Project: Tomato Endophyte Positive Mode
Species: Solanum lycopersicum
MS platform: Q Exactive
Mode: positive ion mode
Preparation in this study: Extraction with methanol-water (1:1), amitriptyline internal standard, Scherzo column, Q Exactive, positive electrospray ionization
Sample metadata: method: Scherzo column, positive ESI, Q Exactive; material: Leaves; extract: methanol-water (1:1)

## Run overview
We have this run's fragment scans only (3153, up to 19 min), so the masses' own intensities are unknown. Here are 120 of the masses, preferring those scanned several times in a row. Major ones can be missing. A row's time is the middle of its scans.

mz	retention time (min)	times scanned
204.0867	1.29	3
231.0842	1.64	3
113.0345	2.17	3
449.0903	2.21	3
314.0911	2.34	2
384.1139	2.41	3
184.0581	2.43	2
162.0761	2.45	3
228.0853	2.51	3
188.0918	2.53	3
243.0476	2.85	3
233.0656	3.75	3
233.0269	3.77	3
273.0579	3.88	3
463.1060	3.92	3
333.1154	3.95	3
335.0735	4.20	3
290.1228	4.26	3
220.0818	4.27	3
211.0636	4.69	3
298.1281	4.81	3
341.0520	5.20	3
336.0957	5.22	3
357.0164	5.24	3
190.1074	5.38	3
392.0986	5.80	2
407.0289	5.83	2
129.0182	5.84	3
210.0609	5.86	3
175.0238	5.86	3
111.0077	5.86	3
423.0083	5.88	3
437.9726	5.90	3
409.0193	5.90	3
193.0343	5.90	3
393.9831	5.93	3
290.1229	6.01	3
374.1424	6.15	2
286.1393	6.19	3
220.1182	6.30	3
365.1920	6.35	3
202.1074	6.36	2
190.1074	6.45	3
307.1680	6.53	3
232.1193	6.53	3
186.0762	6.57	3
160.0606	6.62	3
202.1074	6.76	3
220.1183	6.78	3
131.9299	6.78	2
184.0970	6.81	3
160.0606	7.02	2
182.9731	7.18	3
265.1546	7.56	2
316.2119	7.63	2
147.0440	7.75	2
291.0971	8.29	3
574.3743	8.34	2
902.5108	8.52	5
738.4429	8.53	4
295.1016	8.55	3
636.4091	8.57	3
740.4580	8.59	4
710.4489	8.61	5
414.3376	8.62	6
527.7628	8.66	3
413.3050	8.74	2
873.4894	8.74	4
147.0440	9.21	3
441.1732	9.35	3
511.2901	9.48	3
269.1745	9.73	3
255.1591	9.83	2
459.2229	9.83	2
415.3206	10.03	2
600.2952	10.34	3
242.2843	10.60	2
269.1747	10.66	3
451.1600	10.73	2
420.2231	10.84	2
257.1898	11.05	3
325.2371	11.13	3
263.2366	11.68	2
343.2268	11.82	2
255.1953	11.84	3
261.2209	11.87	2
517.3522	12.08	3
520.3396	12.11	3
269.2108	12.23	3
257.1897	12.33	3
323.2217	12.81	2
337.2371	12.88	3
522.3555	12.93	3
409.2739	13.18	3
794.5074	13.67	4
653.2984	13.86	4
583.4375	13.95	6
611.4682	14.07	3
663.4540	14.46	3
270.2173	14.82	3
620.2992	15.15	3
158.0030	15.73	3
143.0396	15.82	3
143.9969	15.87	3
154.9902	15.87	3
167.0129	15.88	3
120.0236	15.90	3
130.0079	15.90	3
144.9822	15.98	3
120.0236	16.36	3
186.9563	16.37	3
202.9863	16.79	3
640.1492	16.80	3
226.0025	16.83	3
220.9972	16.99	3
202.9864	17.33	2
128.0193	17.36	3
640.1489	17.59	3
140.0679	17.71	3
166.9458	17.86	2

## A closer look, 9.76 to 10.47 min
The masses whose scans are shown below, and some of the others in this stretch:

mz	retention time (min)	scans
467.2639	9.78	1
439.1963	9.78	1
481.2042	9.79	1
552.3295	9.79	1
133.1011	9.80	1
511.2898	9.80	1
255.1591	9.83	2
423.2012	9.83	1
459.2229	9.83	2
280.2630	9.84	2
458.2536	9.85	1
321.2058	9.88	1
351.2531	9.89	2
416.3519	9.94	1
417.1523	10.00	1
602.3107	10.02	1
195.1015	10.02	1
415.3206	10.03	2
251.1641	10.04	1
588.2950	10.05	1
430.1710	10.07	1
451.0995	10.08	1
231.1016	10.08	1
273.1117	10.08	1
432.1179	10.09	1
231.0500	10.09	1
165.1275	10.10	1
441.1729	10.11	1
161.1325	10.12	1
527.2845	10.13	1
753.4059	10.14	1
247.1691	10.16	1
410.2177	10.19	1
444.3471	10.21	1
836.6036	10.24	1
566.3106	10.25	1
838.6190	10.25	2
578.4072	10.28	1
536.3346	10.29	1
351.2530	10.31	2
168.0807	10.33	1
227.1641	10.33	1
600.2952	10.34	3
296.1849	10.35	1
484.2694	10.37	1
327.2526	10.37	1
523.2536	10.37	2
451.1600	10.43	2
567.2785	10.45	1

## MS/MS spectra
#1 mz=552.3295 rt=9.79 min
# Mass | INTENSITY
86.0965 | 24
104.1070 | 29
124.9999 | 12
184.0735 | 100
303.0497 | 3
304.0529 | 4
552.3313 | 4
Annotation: Tentatively the lipid LPC 18:2;O2 (C26H50NO9P, [M+H]+).
Peak assignments:
  86.0965 C5H12N+
  104.1070 C5H14NO+
  124.9999 C2H6O4P+
  184.0735 C5H15NO4P+
  552.3313 C26H51NO9P+ precursor

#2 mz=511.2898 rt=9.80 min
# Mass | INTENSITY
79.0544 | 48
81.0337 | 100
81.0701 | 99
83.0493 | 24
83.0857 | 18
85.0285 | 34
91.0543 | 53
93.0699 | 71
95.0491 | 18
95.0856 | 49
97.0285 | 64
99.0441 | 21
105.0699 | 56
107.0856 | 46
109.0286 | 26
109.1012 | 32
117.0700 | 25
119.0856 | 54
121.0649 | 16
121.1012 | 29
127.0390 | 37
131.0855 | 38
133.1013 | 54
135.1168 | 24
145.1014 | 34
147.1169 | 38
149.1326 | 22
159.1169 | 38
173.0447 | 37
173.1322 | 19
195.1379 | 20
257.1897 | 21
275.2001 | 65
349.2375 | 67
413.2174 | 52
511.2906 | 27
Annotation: Ion formula probably C27H43O9+.
Peak assignments:
  79.0544 C6H7+
  81.0337 C5H5O+
  81.0701 C6H9+
  83.0493 C5H7O+
  83.0857 C6H11+
  85.0285 C4H5O2+
  91.0543 C7H7+
  93.0699 C7H9+
  95.0491 C6H7O+
  95.0856 C7H11+
  97.0285 C5H5O2+
  99.0441 C5H7O2+
  105.0699 C8H9+
  107.0856 C8H11+
  109.0286 C6H5O2+
  109.1012 C8H13+
  117.0700 C9H9+
  119.0856 C9H11+
  121.0649 C8H9O+
  121.1012 C9H13+
  127.0390 C6H7O3+
  131.0855 C10H11+
  133.1013 C10H13+
  135.1168 C10H15+
  145.1014 C11H13+
  147.1169 C11H15+
  149.1326 C11H17+
  159.1169 C12H15+
  173.0447 C7H9O5+
  173.1322 C13H17+
  195.1379 C12H19O2+
  257.1897 C18H25O+
  275.2001 C18H27O2+
  349.2375 C21H33O4+ (loss of C6H10O5)
  413.2174 C21H33O8+ (loss of C6H10O)
  511.2906 C27H43O9+ precursor

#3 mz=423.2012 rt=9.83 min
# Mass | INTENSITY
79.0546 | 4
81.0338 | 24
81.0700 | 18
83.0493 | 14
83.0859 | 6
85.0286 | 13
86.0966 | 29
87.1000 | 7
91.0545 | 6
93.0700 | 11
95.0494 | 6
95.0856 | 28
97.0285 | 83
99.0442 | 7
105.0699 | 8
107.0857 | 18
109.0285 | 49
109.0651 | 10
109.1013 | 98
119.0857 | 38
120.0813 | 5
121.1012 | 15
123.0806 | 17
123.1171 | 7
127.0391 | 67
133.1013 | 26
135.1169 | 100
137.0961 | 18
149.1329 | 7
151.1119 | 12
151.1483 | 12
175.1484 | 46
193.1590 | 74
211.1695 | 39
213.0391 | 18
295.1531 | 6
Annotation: Small ions: 151.1483 C11H19+, 151.1119 C10H15O+, 149.1329 C11H17+, 137.0961 C9H13O+, 135.1169 C10H15+, 133.1013 C10H13+, 127.0391 C6H7O3+, 123.1171 C9H15+, 123.0806 C8H11O+, 121.1012 C9H13+, 119.0857 C9H11+, 109.1013 C8H13+, 109.0651 C7H9O+, 109.0285 C6H5O2+, 107.0857 C8H11+, 105.0699 C8H9+, 99.0442 C5H7O2+, 97.0285 C5H5O2+, 95.0856 C7H11+, 95.0494 C6H7O+, 93.0700 C7H9+, 91.0545 C7H7+, 86.0966 C5H12N+, 85.0286 C4H5O2+, 83.0859 C6H11+, 83.0493 C5H7O+, 81.0700 C6H9+, 81.0338 C5H5O+. Often a marker: 86.0966 (leucine or isoleucine immonium); isomers are possible.

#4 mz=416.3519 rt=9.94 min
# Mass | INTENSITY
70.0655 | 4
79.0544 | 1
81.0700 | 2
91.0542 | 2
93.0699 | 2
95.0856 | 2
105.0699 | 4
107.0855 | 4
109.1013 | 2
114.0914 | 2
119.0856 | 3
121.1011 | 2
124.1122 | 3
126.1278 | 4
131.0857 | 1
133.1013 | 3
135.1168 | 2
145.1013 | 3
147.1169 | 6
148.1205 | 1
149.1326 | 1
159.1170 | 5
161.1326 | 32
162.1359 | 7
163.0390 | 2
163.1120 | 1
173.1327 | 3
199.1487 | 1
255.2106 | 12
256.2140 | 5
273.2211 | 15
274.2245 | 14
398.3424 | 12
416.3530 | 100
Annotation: Likely Tomatidine, CC1CCC2(NC1)OC1CC3C4CCC5CC(O)CCC5(C)C4CCC3(C)C1C2C (C27H45NO2, [M+H]+).
Structure candidates for C27H45NO2 [M+H]+, most likely first:
  Tomatidine, CC1CCC2(NC1)OC1CC3C4CCC5CC(O)CCC5(C)C4CCC3(C)C1C2C: 86%
  other: 14%
Peak assignments:
  70.0655 C4H8N+
  79.0544 C6H7+
  81.0700 C6H9+
  91.0542 C7H7+
  93.0699 C7H9+
  95.0856 C7H11+
  105.0699 C8H9+
  107.0855 C8H11+
  109.1013 C8H13+
  114.0914 C6H12NO+
  119.0856 C9H11+
  121.1011 C9H13+
  124.1122 C8H14N+
  126.1278 C8H16N+
  131.0857 C10H11+
  133.1013 C10H13+
  135.1168 C10H15+
  145.1013 C11H13+
  147.1169 C11H15+
  159.1170 C12H15+
  161.1326 C12H17+
  163.1120 C11H15O+
  173.1327 C13H17+
  199.1487 C15H19+
  255.2106 C19H27+ (loss of C8H19NO2)
  273.2211 C19H29O+ (loss of C8H17NO)
  398.3424 C27H44NO+ (loss of H2O)
  416.3530 C27H46NO2+ precursor

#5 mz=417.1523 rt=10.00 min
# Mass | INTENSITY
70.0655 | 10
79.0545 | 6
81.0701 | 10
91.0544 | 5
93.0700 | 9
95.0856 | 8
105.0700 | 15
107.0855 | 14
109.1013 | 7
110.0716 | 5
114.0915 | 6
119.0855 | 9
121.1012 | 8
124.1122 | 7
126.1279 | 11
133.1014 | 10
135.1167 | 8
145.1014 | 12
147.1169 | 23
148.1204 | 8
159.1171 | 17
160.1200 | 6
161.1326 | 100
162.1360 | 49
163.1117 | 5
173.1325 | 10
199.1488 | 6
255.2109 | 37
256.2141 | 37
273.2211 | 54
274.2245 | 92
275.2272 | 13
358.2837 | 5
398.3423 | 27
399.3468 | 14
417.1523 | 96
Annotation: Small ions: 173.1325 C13H17+, 163.1117 C11H15O+, 161.1326 C12H17+, 159.1171 C12H15+, 147.1169 C11H15+, 145.1014 C11H13+, 135.1167 C10H15+, 133.1014 C10H13+, 126.1279 C8H16N+, 124.1122 C8H14N+, 121.1012 C9H13+, 119.0855 C9H11+, 114.0915 C6H12NO+, 110.0716 C5H8N3+, 109.1013 C8H13+, 107.0855 C8H11+, 105.0700 C8H9+, 95.0856 C7H11+, 93.0700 C7H9+, 91.0544 C7H7+, 81.0701 C6H9+, 79.0545 C6H7+, 70.0655 C4H8N+.

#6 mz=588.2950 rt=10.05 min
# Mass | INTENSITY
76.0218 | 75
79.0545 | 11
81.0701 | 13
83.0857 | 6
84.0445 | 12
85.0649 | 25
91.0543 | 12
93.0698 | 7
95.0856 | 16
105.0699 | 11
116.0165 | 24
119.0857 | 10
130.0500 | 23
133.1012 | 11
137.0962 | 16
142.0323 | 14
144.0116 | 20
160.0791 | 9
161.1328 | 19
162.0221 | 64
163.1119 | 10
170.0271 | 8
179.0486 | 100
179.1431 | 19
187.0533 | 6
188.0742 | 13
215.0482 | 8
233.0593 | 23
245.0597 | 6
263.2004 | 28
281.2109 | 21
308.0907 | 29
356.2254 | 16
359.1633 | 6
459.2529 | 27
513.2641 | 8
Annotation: Ion formula probably C27H46N3O9S+.
Peak assignments:
  76.0218 C2H6NS+
  79.0545 C6H7+
  81.0701 C6H9+
  83.0857 C6H11+
  84.0445 C4H6NO+
  85.0649 C5H9O+
  91.0543 C7H7+
  93.0698 C7H9+
  95.0856 C7H11+
  105.0699 C8H9+
  116.0165 C4H6NOS+
  119.0857 C9H11+
  130.0500 C5H8NO3+
  133.1012 C10H13+
  137.0962 C9H13O+
  142.0323 C6H8NOS+
  144.0116 C5H6NO2S+
  160.0791 C7H14NOS+
  161.1328 C12H17+
  162.0221 C5H8NO3S+
  163.1119 C11H15O+
  170.0271 C7H8NO2S+
  179.1431 C12H19O+
  187.0533 C7H11N2O2S+
  188.0742 C8H14NO2S+
  215.0482 C8H11N2O3S+
  263.2004 C17H27O2+
  281.2109 C17H29O3+
  356.2254 C19H34NO3S+
  359.1633 C16H27N2O5S+
  459.2529 C22H39N2O6S+ (loss of C5H7NO3)
  513.2641 C25H41N2O7S+ (loss of C2H5NO2)

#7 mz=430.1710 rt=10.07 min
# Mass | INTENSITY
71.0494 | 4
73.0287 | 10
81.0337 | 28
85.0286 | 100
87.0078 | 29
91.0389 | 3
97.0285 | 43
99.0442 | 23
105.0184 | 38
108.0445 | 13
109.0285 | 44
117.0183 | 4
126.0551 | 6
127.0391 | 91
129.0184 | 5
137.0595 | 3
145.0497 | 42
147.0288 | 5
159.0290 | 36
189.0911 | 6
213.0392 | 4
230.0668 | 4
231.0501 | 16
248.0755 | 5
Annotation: [M+NH4]+ of C19H24O10; a weak lead is C=CCc1ccc(OC2OC(COC(=O)CC(=O)O)C(O)C(O)C2O)c(OC)c1 or something close to it.
Structure candidates for C19H24O10 [M+NH4]+, most likely first:
  C=CCc1ccc(OC2OC(COC(=O)CC(=O)O)C(O)C(O)C2O)c(OC)c1: 26%
  other: 74%
Peak assignments:
  71.0494 C4H7O+
  73.0287 C3H5O2+
  81.0337 C5H5O+
  85.0286 C4H5O2+
  87.0078 C3H3O3+
  97.0285 C5H5O2+
  99.0442 C5H7O2+
  105.0184 C3H5O4+
  109.0285 C6H5O2+
  117.0183 C4H5O4+
  127.0391 C6H7O3+
  129.0184 C5H5O4+
  145.0497 C6H9O4+
  147.0288 C5H7O5+
  159.0290 C6H7O5+
  189.0911 C12H13O2+
  213.0392 C9H9O6+
  231.0501 C9H11O7+ (loss of C10H17NO3)

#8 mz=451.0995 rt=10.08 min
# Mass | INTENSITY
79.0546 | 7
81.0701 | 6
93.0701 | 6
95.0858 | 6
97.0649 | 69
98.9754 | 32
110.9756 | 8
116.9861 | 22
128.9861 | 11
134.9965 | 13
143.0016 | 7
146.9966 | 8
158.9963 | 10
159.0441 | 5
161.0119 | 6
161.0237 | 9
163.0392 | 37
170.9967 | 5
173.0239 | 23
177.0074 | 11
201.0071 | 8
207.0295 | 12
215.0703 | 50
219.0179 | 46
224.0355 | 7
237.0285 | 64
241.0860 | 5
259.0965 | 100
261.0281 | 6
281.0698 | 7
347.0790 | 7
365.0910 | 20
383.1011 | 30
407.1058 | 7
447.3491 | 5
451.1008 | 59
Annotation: Elutes with scan 7, and the two masses fit one molecule, C19H24O10, as [M+NH4]+ there and [M+K]+ here. That would make the ion C19H24KO10+.
Peak assignments:
  79.0546 C6H7+
  81.0701 C6H9+
  93.0701 C7H9+
  95.0858 C7H11+
  97.0649 C6H9O+
  159.0441 C10H7O2+
  161.0237 C9H5O3+
  163.0392 C9H7O3+
  207.0295 C10H7O5+
  215.0703 C13H11O3+
  241.0860 C15H13O3+
  259.0965 C15H15O4+ (loss of C4H9KO6)
  451.1008 C19H24KO10+ precursor

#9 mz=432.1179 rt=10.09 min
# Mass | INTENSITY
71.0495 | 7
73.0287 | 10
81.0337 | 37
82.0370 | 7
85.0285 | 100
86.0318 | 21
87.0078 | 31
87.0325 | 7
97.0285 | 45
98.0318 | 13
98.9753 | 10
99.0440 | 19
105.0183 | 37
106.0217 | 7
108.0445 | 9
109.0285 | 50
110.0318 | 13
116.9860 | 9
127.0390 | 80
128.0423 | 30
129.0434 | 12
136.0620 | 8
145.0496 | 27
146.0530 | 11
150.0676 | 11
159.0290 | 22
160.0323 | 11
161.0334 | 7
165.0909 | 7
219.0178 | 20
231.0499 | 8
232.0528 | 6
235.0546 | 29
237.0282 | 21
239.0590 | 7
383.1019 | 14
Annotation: Small ions: 159.0290 C6H7O5+, 136.0620 C5H6N5+, 127.0390 C6H7O3+, 109.0285 C6H5O2+, 108.0445 C6H6NO+, 105.0183 C3H5O4+, 99.0440 C5H7O2+, 97.0285 C5H5O2+, 87.0078 C3H3O3+, 85.0285 C4H5O2+, 81.0337 C5H5O+, 73.0287 C3H5O2+, 71.0495 C4H7O+.

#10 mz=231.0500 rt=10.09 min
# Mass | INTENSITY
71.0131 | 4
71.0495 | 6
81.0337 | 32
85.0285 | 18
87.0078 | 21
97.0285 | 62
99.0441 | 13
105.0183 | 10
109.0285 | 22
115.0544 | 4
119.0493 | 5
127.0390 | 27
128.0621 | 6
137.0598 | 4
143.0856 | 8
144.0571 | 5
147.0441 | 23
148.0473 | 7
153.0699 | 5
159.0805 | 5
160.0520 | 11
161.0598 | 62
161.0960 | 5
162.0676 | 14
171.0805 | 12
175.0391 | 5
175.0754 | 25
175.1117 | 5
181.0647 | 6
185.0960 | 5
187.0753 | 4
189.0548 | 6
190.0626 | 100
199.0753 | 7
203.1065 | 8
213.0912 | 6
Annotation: Ion formula probably C9H11O7+.

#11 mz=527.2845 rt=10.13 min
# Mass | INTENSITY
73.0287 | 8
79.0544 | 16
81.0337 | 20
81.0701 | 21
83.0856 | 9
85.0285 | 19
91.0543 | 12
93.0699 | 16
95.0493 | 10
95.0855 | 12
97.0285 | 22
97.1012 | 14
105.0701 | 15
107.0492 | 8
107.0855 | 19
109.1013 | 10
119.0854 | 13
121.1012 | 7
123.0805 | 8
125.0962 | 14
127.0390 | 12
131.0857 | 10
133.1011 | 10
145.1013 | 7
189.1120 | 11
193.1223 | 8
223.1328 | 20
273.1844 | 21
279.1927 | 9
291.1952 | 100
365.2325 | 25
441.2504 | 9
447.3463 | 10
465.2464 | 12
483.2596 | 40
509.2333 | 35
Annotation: Composition C27H43O10+; not identified further. This scan alone may not settle the call.
Peak assignments:
  73.0287 C3H5O2+
  79.0544 C6H7+
  81.0337 C5H5O+
  81.0701 C6H9+
  83.0856 C6H11+
  85.0285 C4H5O2+
  91.0543 C7H7+
  93.0699 C7H9+
  95.0493 C6H7O+
  95.0855 C7H11+
  97.0285 C5H5O2+
  97.1012 C7H13+
  105.0701 C8H9+
  107.0492 C7H7O+
  107.0855 C8H11+
  109.1013 C8H13+
  119.0854 C9H11+
  121.1012 C9H13+
  123.0805 C8H11O+
  125.0962 C8H13O+
  127.0390 C6H7O3+
  131.0857 C10H11+
  133.1011 C10H13+
  145.1013 C11H13+
  189.1120 C9H17O4+
  193.1223 C12H17O2+
  223.1328 C13H19O3+
  273.1844 C18H25O2+
  291.1952 C18H27O3+
  365.2325 C21H33O5+ (loss of C6H10O5)
  441.2504 C23H37O8+ (loss of C4H6O2)
  483.2596 C25H39O9+ (loss of C2H4O)

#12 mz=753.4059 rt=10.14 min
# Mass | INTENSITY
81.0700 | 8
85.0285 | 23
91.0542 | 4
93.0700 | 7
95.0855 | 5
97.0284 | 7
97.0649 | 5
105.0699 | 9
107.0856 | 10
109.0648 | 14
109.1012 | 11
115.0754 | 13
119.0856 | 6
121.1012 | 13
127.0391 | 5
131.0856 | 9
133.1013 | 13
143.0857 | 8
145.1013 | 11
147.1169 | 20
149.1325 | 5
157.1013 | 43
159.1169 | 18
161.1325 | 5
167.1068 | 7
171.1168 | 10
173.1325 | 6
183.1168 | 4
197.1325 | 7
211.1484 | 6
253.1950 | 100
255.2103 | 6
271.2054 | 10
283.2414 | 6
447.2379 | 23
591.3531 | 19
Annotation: Likely formula C39H60O14 ([M+H]+, ion C39H61O14+).
Peak assignments:
  81.0700 C6H9+
  85.0285 C4H5O2+
  91.0542 C7H7+
  93.0700 C7H9+
  95.0855 C7H11+
  97.0284 C5H5O2+
  97.0649 C6H9O+
  105.0699 C8H9+
  107.0856 C8H11+
  109.0648 C7H9O+
  109.1012 C8H13+
  115.0754 C6H11O2+
  119.0856 C9H11+
  121.1012 C9H13+
  127.0391 C6H7O3+
  131.0856 C10H11+
  133.1013 C10H13+
  143.0857 C11H11+
  145.1013 C11H13+
  147.1169 C11H15+
  149.1325 C11H17+
  157.1013 C12H13+
  159.1169 C12H15+
  161.1325 C12H17+
  167.1068 C10H15O2+
  171.1168 C13H15+
  173.1325 C13H17+
  183.1168 C14H15+
  197.1325 C15H17+
  211.1484 C16H19+
  253.1950 C19H25+
  255.2103 C19H27+
  271.2054 C19H27O+
  283.2414 C21H31+
  447.2379 C25H35O7+
  591.3531 C33H51O9+ (loss of C6H10O5)

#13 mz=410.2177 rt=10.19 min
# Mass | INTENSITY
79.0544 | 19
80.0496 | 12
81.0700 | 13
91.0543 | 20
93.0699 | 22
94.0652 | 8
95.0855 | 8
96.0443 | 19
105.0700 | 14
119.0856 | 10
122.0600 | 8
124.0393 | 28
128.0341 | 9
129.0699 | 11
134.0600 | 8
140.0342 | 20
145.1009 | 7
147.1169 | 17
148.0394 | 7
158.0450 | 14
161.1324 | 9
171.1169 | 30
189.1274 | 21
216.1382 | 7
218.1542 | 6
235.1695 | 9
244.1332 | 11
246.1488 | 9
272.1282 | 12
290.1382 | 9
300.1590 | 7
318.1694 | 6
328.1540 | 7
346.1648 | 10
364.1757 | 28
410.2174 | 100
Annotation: Formula candidates: C21H32NO7+, score 0.86. If C21H32NO7+: assigned product ions: 364.1757 C19H26NO6+, 346.1648 C19H24NO5+, 328.1540 C19H22NO4+, 318.1694 C18H24NO4+, 300.1590 C18H22NO3+, 290.1382 C16H20NO4+, 246.1488 C15H20NO2+, 244.1332 C15H18NO2+, 235.1695 C15H23O2+, 218.1542 C14H20NO+, 216.1382 C14H18NO+, 189.1274 C13H17O+, 171.1169 C13H15+, 161.1324 C12H17+, 158.0450 C6H8NO4+, 147.1169 C11H15+, 145.1009 C11H13+, 129.0699 C10H9+, 119.0856 C9H11+, 105.0700 C8H9+, 95.0855 C7H11+, 93.0699 C7H9+, 91.0543 C7H7+, 81.0700 C6H9+, 79.0544 C6H7+. Mass differences fit C2H6O to 364.1757.

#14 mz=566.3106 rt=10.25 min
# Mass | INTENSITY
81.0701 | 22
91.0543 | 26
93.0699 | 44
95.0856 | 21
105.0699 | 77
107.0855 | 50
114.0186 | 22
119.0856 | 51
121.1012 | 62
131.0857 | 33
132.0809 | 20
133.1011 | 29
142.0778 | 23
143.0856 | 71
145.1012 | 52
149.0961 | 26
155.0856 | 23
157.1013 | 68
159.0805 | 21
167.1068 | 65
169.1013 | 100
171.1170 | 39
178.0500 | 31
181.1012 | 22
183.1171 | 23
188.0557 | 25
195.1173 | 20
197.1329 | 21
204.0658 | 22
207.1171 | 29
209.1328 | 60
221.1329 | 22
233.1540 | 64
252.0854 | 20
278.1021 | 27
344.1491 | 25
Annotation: Ion formula probably C26H49NO10P+. This ion alone may not settle the call.
Peak assignments:
  81.0701 C6H9+
  91.0543 C7H7+
  93.0699 C7H9+
  95.0856 C7H11+
  105.0699 C8H9+
  107.0855 C8H11+
  114.0186 C4H4NO3+
  119.0856 C9H11+
  121.1012 C9H13+
  131.0857 C10H11+
  132.0809 C9H10N+
  133.1011 C10H13+
  143.0856 C11H11+
  145.1012 C11H13+
  149.0961 C10H13O+
  155.0856 C12H11+
  157.1013 C12H13+
  159.0805 C11H11O+
  167.1068 C10H15O2+
  169.1013 C13H13+
  171.1170 C13H15+
  178.0500 C9H8NO3+
  181.1012 C14H13+
  183.1171 C14H15+
  188.0557 C7H10NO5+
  195.1173 C15H15+
  197.1329 C15H17+
  204.0658 C11H10NO3+
  207.1171 C16H15+
  209.1328 C16H17+
  221.1329 C17H17+
  233.1540 C15H21O2+
  278.1021 C14H16NO5+

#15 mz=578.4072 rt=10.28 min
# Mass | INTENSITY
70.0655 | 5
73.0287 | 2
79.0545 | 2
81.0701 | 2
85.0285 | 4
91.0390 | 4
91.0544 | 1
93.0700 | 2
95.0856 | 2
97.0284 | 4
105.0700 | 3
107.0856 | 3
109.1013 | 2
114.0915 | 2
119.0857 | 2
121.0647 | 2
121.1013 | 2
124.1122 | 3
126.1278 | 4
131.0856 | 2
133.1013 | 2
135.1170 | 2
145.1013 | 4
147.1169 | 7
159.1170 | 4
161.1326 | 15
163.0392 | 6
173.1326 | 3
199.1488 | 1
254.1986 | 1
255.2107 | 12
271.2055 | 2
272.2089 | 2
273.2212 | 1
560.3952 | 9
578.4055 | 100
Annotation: [M+H]+ of C33H55NO7; a weak lead is CC1CCC2(NC1)OC1CC3C4CCC5CC(OC6OC(CO)C(O)C(O)C6O)CCC5(C)C4CCC3(C)C1C2C or something close to it.
Peak assignments:
  70.0655 C4H8N+
  73.0287 C3H5O2+
  79.0545 C6H7+
  81.0701 C6H9+
  85.0285 C4H5O2+
  91.0390 C3H7O3+
  91.0544 C7H7+
  93.0700 C7H9+
  95.0856 C7H11+
  97.0284 C5H5O2+
  105.0700 C8H9+
  107.0856 C8H11+
  109.1013 C8H13+
  114.0915 C6H12NO+
  119.0857 C9H11+
  121.0647 C8H9O+
  121.1013 C9H13+
  124.1122 C8H14N+
  126.1278 C8H16N+
  131.0856 C10H11+
  133.1013 C10H13+
  135.1170 C10H15+
  145.1013 C11H13+
  147.1169 C11H15+
  159.1170 C12H15+
  161.1326 C12H17+
  163.0392 C9H7O3+
  173.1326 C13H17+
  199.1488 C15H19+
  255.2107 C19H27+
  271.2055 C19H27O+
  273.2212 C19H29O+
  560.3952 C33H54NO6+ (loss of H2O)
  578.4055 C33H56NO7+ precursor

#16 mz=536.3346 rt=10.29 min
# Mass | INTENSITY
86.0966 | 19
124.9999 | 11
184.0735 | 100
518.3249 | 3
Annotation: Likely formula C26H50NO8P ([M+H]+, ion C26H51NO8P+).
Peak assignments:
  86.0966 C5H12N+
  124.9999 C2H6O4P+
  184.0735 C5H15NO4P+

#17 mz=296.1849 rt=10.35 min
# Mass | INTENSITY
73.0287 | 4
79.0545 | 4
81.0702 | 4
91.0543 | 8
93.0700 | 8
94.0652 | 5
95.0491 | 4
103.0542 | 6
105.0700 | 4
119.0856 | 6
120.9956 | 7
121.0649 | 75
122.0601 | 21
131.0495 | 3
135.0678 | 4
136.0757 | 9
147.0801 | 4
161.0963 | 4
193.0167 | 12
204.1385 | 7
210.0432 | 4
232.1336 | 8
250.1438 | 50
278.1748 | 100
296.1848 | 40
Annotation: Ion formula probably C16H26NO4+. The call may need more than this one scan.
Peak assignments:
  81.0702 C6H9+
  91.0543 C7H7+
  93.0700 C7H9+
  103.0542 C8H7+ (loss of C8H19NO4)
  105.0700 C8H9+ (loss of C8H17NO4)
  119.0856 C9H11+ (loss of C7H15NO4)
  121.0649 C8H9O+ (loss of C8H17NO3)
  147.0801 C10H11O+ (loss of C6H15NO3)
  204.1385 C13H18NO+ (loss of C3H8O3)
  232.1336 C14H18NO2+
  250.1438 C14H20NO3+ (loss of C2H6O)
  278.1748 C16H24NO3+ (loss of H2O)
  296.1848 C16H26NO4+ precursor

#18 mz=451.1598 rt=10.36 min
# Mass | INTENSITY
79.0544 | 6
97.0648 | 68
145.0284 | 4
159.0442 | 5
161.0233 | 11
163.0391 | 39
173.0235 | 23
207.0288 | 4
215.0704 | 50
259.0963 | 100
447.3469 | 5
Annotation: Ion formula probably C22H27O10+.
Peak assignments:
  79.0544 C6H7+
  97.0648 C6H9O+
  159.0442 C10H7O2+
  161.0233 C9H5O3+
  163.0391 C9H7O3+
  207.0288 C10H7O5+
  215.0704 C13H11O3+
  259.0963 C15H15O4+ (loss of C7H12O6)

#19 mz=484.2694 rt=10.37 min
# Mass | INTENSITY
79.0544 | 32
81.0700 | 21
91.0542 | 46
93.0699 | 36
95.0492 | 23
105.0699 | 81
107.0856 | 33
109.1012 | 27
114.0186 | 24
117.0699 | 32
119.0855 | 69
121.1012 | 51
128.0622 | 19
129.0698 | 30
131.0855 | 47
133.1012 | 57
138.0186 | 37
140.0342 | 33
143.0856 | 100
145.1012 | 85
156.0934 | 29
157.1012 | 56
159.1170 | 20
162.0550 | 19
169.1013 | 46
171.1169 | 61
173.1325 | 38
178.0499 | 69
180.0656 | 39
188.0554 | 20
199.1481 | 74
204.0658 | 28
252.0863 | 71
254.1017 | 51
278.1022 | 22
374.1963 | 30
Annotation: Likely formula C28H37NO6 ([M+H]+, ion C28H38NO6+).
Peak assignments:
  79.0544 C6H7+
  81.0700 C6H9+
  91.0542 C7H7+
  93.0699 C7H9+
  95.0492 C6H7O+
  105.0699 C8H9+
  107.0856 C8H11+
  109.1012 C8H13+
  114.0186 C4H4NO3+
  117.0699 C9H9+
  119.0855 C9H11+
  121.1012 C9H13+
  128.0622 C10H8+•
  129.0698 C10H9+
  131.0855 C10H11+
  133.1012 C10H13+
  138.0186 C6H4NO3+
  140.0342 C6H6NO3+
  143.0856 C11H11+
  145.1012 C11H13+
  156.0934 C12H12+•
  157.1012 C12H13+
  159.1170 C12H15+
  162.0550 C9H8NO2+
  169.1013 C13H13+
  171.1169 C13H15+
  173.1325 C13H17+
  178.0499 C9H8NO3+
  180.0656 C9H10NO3+
  188.0554 C7H10NO5+
  199.1481 C15H19+
  204.0658 C11H10NO3+
  252.0863 C12H14NO5+
  254.1017 C12H16NO5+
  278.1022 C14H16NO5+
  374.1963 C21H28NO5+ (loss of C7H10O)

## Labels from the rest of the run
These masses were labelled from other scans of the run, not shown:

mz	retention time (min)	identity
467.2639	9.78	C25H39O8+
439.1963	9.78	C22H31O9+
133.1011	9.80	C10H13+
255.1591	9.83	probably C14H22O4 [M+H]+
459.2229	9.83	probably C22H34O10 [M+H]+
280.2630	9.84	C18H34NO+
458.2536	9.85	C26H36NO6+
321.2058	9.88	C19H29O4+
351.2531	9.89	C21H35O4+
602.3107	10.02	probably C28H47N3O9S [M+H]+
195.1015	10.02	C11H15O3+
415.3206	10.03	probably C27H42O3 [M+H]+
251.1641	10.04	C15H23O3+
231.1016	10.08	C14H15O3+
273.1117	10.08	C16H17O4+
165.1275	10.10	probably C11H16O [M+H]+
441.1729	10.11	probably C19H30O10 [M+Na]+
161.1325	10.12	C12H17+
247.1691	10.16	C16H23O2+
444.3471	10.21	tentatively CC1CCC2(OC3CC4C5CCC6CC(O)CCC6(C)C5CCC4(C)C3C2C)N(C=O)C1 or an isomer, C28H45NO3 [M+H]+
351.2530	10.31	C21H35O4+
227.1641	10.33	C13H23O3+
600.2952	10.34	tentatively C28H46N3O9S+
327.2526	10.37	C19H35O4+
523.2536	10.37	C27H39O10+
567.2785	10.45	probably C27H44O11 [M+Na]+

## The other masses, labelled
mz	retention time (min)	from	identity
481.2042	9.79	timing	probably [M+Na]+ of the molecule that gives 459.2229 (C22H34O10)
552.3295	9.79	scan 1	tentatively LPC 18:2;O2, C26H50NO9P [M+H]+
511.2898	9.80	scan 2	tentatively C27H43O9+
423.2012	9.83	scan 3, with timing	probably [M+H-2H2O]+ of the molecule that gives 459.2229 (C22H34O10)
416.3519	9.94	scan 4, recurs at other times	likely Tomatidine, C27H45NO2 [M+H]+ (perhaps background, or a peak's tail)
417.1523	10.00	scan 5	no label
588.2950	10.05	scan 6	tentatively C27H46N3O9S+
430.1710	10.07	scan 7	tentatively C=CCc1ccc(OC2OC(COC(=O)CC(=O)O)C(O)C(O)C2O)c(OC)c1 or an isomer, C19H24O10 [M+NH4]+
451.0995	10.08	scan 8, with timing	probably [M+K]+ of the molecule that gives 430.1710 (C19H24O10)
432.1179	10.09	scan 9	no label
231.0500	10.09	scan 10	tentatively C9H11O7+
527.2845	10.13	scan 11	probably C27H43O10+
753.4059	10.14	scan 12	probably C39H60O14 [M+H]+
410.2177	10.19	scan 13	no label
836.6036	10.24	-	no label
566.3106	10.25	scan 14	tentatively C26H49NO10P+
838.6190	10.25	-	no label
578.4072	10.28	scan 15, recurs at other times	tentatively CC1CCC2(NC1)OC1CC3C4CCC5CC(OC6OC(CO)C(O)C(O)C6O)CCC5(C)C4CCC3(C)C1C2C or an isomer, C33H55NO7 [M+H]+ (perhaps background, or a peak's tail)
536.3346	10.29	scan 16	probably C26H50NO8P [M+H]+
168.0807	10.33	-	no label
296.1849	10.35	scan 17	tentatively C16H26NO4+
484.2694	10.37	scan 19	probably C28H37NO6 [M+H]+
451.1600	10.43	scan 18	tentatively C22H27O10+

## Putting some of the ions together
- At 9.83 min, 3 masses probably come from one molecule, C22H34O10: 459.2229 [M+H]+, 481.2042 [M+Na]+ and 423.2012 [M+H-2H2O]+.
- At 10.07 min, 2 masses probably come from one molecule, tentatively C=CCc1ccc(OC2OC(COC(=O)CC(=O)O)C(O)C(O)C2O)c(OC)c1 or an isomer (C19H24O10): 430.1710 [M+NH4]+ and 451.0995 [M+K]+.